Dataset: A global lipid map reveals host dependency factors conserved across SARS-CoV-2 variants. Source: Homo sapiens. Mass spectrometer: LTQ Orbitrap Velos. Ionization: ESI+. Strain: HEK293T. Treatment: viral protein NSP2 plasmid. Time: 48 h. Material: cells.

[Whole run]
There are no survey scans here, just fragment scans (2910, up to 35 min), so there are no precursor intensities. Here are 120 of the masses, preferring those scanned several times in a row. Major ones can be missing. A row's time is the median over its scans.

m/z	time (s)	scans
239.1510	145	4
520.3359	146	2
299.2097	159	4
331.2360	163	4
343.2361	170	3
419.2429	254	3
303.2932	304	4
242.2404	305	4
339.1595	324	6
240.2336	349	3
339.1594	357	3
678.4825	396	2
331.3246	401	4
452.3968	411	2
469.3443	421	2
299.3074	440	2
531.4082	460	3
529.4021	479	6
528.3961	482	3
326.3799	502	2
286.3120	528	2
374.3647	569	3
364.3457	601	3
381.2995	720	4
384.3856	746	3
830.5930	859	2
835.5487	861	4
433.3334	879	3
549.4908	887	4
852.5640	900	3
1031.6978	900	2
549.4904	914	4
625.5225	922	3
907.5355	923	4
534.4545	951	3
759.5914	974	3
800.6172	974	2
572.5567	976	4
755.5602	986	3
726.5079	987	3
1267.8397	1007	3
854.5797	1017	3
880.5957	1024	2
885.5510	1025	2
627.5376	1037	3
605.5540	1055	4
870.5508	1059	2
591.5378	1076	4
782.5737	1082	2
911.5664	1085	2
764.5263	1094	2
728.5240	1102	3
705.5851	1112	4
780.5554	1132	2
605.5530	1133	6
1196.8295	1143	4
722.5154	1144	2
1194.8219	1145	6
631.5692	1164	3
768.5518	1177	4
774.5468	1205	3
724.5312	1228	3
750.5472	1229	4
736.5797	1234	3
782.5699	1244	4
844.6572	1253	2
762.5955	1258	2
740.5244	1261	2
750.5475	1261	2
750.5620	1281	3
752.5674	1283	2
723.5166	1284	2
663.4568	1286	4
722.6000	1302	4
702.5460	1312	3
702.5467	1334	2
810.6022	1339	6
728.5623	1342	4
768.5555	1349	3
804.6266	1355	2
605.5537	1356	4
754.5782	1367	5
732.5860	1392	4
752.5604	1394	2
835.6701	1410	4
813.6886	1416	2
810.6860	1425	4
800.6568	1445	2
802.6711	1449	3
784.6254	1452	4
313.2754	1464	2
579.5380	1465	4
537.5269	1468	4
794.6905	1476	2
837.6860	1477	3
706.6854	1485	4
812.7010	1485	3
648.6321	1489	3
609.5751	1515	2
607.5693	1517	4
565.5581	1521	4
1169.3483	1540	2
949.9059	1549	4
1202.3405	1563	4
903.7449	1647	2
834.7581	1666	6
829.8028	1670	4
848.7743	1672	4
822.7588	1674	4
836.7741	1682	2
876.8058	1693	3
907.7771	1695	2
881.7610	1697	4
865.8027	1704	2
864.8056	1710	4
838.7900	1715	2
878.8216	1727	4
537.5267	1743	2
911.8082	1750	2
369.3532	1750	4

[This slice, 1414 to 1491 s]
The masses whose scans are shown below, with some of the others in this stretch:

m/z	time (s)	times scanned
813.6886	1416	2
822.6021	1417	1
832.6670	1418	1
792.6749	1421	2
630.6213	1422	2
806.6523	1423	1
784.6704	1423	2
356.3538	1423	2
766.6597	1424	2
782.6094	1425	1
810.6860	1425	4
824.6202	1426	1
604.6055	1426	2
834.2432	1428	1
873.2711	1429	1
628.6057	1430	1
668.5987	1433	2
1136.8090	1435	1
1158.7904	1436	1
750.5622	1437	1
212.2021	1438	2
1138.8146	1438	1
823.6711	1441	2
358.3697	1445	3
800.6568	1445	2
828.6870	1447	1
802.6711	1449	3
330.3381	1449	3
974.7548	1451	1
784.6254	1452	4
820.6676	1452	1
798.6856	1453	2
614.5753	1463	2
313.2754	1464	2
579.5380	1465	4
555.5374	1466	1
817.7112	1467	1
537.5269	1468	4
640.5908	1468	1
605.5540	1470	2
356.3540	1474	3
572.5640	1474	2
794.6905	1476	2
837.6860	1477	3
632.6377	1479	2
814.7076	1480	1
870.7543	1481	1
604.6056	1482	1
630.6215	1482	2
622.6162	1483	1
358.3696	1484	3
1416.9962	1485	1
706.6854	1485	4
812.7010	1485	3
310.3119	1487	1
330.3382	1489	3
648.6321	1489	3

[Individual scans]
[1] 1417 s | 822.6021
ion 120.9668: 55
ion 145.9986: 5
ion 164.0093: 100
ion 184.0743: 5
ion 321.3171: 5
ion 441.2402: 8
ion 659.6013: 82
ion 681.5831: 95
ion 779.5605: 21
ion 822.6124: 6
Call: Likely formula C45H86NO8P ([M+Na]+, ion C45H86NNaO8P+). Likely class: Glycerophospholipids.
Peaks:
145.9986: C2H6NNaO3P+
164.0093: C2H8NNaO4P+
321.3171: C22H41O+
441.2402: C21H39NaO6P+
659.6013: C43H79O4+
779.5605: C43H81NaO8P+
822.6124: precursor

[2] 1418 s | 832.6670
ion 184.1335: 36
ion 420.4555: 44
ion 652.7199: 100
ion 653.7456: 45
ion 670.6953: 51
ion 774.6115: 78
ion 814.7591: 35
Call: Ion formula probably C48H91NNaO8+. Another ion of the same compound would help confirm this.

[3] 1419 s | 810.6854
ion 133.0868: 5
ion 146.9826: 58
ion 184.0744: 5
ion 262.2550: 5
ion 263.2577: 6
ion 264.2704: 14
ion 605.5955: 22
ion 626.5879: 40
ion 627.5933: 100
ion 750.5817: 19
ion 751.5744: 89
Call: Ion formula probably C48H92NO8+.

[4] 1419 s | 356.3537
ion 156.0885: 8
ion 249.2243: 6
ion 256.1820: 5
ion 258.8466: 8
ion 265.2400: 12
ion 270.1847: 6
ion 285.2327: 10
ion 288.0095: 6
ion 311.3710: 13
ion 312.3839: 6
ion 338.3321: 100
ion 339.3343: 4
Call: Ion formula probably C22H46NO2+. Some main peaks are unassigned, so the spectrum may be mixed.

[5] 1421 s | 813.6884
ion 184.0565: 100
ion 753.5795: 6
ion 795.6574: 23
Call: Ion formula probably C47H94N2O6P+. A better scan would help confirm this. Some main peaks are unassigned, so the spectrum may be mixed.

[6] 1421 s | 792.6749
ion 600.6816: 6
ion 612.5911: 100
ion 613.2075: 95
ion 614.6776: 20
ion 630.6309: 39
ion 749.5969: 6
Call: Ion formula C48H90NO7+; adduct and structure open. A better scan would help confirm this.

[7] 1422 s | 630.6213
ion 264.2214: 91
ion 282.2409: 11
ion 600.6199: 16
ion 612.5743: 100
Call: Ion formula C42H80NO2+; adduct and structure open. A better scan would help confirm this. Some main peaks are unassigned, so the spectrum may be mixed.

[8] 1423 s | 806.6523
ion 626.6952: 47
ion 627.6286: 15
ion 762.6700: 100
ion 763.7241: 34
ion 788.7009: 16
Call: Ion formula C46H89NNaO8+; adduct and structure open. Another ion of the same compound would help confirm this.

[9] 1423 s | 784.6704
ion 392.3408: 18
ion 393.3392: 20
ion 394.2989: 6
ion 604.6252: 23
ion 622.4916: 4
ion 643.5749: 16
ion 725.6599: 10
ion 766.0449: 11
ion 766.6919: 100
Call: Ion formula probably C46H90NO8+. A better scan would help confirm this. Some main peaks are unassigned, so the spectrum may be mixed.

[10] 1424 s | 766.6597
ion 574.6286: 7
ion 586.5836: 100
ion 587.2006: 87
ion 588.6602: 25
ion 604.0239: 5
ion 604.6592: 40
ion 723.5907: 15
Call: Ion formula C46H88NO7+; adduct and structure open. A better scan would help confirm this.

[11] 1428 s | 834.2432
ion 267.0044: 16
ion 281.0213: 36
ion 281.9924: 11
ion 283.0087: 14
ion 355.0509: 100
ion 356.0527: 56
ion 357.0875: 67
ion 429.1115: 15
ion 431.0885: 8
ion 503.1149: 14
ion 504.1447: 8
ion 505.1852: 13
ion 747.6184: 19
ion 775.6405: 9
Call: Likely siloxane background ion. A better scan would help confirm this.

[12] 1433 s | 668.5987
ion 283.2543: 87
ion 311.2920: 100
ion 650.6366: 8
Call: Ion formula probably C42H79NNaO3+. Another ion of the same compound would help confirm this.

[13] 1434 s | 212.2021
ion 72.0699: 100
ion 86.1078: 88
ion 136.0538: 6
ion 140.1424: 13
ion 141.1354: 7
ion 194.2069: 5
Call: Ion formula probably C13H26NO+. A better scan would help confirm this.

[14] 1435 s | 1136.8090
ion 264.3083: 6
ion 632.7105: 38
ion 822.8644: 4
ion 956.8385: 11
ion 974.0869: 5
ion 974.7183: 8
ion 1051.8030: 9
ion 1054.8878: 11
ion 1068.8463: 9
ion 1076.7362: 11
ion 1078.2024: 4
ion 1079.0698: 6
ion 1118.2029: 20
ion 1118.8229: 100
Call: Ion formula probably C60H114NO18+. A better scan would help confirm this. Some main peaks are unassigned, so the spectrum may be mixed.

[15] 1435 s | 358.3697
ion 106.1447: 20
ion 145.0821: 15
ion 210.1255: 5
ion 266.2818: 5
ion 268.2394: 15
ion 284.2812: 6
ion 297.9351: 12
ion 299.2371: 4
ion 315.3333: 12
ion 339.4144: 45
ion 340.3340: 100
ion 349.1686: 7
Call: Ion formula C22H48NO2+; adduct and structure open.

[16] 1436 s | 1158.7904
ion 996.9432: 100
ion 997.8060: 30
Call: Ion formula probably C60H113NNaO18+. Another ion of the same compound would help confirm this.

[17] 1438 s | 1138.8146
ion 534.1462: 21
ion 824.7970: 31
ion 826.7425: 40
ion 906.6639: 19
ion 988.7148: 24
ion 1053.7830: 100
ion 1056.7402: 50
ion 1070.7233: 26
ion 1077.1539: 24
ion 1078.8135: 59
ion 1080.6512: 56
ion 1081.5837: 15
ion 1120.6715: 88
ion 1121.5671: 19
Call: Ion formula probably C60H114NO18+. What was isolated is the M+2 isotope of that ion.

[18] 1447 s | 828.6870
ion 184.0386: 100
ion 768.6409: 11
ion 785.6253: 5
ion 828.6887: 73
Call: Likely formula C48H94NO7P ([M+H]+, ion C48H95NO7P+). A better scan would help confirm this.
Peaks:
184.0386: C4H11NO5P+
828.6887: precursor

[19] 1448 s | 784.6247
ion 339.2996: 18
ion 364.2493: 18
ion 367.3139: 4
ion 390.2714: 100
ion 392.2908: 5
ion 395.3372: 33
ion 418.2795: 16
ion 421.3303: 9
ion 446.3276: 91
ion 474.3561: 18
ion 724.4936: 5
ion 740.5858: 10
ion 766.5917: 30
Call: Ion formula probably C45H87NO7P+. A better scan would help confirm this.

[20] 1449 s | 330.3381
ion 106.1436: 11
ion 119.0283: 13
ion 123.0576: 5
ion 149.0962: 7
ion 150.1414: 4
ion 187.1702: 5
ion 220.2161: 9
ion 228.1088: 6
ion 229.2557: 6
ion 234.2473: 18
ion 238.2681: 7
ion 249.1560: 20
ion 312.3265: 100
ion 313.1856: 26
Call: Ion formula C20H44NO2+; adduct and structure open.

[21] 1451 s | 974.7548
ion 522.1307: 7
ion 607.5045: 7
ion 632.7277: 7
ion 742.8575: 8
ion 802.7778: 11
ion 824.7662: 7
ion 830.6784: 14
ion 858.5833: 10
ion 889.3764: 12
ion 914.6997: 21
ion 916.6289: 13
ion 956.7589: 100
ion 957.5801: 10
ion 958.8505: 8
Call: Ion formula probably C54H104NO13+. A better scan would help confirm this.

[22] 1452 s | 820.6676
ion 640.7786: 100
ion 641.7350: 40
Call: Ion formula probably C47H91NNaO8+. Another ion of the same compound would help confirm this.

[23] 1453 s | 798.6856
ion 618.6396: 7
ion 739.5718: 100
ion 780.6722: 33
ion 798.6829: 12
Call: Ion formula probably C47H92NO8+. Some main peaks are unassigned, so the spectrum may be mixed.

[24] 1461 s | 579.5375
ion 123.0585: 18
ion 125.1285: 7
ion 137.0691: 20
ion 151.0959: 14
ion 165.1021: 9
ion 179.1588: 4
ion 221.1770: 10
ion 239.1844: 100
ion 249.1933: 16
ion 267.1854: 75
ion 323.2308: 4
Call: Ion formula C37H71O4+; adduct and structure open. A better scan would help confirm this. Some main peaks are unassigned, so the spectrum may be mixed.

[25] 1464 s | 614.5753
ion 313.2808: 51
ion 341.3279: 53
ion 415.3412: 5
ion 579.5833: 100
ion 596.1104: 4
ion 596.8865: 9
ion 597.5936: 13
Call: Ion formula probably C37H76NO5+. Some main peaks are unassigned, so the spectrum may be mixed.

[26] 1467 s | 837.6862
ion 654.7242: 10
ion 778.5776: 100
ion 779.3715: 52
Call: Ion formula probably C47H95N2NaO6P+. A better scan would help confirm this. Some main peaks are unassigned, so the spectrum may be mixed.

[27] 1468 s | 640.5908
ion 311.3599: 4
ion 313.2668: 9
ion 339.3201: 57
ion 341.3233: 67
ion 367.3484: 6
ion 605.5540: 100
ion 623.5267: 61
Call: Ion formula probably C39H78NO5+.
Peaks:
341.3233: C25H41+
605.5540: C39H73O4+

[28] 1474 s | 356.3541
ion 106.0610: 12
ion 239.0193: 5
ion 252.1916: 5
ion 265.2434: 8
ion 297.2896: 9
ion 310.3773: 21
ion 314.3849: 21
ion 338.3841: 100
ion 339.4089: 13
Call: Ion formula probably C22H46NO2+. Some main peaks are unassigned, so the spectrum may be mixed.

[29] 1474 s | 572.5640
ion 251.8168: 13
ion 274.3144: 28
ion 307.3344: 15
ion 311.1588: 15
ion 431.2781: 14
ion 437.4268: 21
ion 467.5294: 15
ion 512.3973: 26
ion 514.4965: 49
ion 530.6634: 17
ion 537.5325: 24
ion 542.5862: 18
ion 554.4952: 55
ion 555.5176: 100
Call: Ion formula probably C35H74NO4+. A better scan would help confirm this.

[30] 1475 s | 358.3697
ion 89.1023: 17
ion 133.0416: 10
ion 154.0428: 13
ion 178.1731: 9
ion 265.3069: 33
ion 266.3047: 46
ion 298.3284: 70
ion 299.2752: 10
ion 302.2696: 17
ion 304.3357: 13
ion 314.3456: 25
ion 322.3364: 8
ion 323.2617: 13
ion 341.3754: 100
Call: Ion formula probably C22H48NO2+. Some main peaks are unassigned, so the spectrum may be mixed.

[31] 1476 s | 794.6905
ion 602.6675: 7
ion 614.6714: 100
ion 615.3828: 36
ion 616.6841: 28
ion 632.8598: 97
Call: Ion formula C48H92NO7+; adduct and structure open. A better scan would help confirm this. Some main peaks are unassigned, so the spectrum may be mixed.

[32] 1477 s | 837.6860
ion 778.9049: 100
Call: Ion formula probably C47H95N2NaO6P+. A better scan would help confirm this.

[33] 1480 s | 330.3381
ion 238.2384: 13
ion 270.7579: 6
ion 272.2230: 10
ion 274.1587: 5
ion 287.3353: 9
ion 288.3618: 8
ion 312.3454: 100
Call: Ion formula probably C20H44NO2+. Some main peaks are unassigned, so the spectrum may be mixed.

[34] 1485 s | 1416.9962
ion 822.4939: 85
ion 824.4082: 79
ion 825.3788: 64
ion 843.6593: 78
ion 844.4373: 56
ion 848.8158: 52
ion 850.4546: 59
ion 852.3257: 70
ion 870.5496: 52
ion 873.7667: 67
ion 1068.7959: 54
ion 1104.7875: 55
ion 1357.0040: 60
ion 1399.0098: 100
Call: Ion formula probably C77H144NO17P2+.

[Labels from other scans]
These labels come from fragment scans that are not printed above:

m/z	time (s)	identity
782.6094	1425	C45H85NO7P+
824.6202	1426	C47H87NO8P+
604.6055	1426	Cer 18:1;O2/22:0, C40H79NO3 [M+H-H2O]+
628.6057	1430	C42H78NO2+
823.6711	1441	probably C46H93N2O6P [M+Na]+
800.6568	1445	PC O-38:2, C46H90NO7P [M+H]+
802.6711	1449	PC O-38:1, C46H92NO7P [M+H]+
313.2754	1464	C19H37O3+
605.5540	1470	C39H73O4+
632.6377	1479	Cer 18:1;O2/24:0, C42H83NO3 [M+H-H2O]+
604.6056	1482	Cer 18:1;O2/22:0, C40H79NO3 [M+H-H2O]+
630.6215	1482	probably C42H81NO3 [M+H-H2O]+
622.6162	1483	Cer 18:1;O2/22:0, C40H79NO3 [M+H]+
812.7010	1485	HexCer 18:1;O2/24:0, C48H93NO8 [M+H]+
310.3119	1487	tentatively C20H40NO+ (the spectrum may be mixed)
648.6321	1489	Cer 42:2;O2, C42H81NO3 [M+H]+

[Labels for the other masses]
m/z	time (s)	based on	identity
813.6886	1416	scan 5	tentatively C47H94N2O6P+ (the spectrum may be mixed)
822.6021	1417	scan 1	probably C45H86NO8P [M+Na]+
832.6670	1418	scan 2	tentatively C48H91NNaO8+
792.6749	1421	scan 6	probably C48H90NO7+
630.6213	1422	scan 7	probably C42H80NO2+ (the spectrum may be mixed)
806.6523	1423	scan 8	probably C46H89NNaO8+
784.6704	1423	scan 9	tentatively C46H90NO8+ (the spectrum may be mixed)
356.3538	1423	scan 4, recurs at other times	tentatively C22H46NO2+ (the spectrum may be mixed) (perhaps background, or a peak's tail)
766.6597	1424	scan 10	probably C46H88NO7+
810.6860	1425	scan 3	tentatively C48H92NO8+
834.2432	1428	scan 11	probably a siloxane background ion
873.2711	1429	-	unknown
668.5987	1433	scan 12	tentatively C42H79NNaO3+
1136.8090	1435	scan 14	tentatively C60H114NO18+ (the spectrum may be mixed)
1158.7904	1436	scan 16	tentatively C60H113NNaO18+
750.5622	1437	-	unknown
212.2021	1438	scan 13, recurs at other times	tentatively C13H26NO+ (perhaps background, or a peak's tail)
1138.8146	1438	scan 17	perhaps an isotope peak of C60H114NO18+
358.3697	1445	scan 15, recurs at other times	probably C22H48NO2+ (perhaps background, or a peak's tail)
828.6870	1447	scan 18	probably C48H94NO7P [M+H]+
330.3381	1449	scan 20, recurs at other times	probably C20H44NO2+ (perhaps background, or a peak's tail)
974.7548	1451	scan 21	tentatively C54H104NO13+
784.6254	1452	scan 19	tentatively C45H87NO7P+
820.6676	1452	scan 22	tentatively C47H91NNaO8+
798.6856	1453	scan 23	tentatively C47H92NO8+ (the spectrum may be mixed)
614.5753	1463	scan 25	tentatively C37H76NO5+ (the spectrum may be mixed)
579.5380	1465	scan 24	probably C37H71O4+ (the spectrum may be mixed)
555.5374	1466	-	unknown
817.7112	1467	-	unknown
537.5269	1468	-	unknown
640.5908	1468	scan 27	tentatively C39H78NO5+
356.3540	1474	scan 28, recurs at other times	tentatively C22H46NO2+ (the spectrum may be mixed) (perhaps background, or a peak's tail)
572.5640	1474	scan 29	tentatively C35H74NO4+
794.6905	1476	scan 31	probably C48H92NO7+ (the spectrum may be mixed)
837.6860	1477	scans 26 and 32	tentatively C47H95N2NaO6P+ (the spectrum may be mixed)
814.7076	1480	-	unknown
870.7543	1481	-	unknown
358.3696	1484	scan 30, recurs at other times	tentatively C22H48NO2+ (the spectrum may be mixed) (perhaps background, or a peak's tail)
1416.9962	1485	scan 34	tentatively C77H144NO17P2+
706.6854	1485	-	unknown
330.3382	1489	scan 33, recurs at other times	tentatively C20H44NO2+ (the spectrum may be mixed) (perhaps background, or a peak's tail)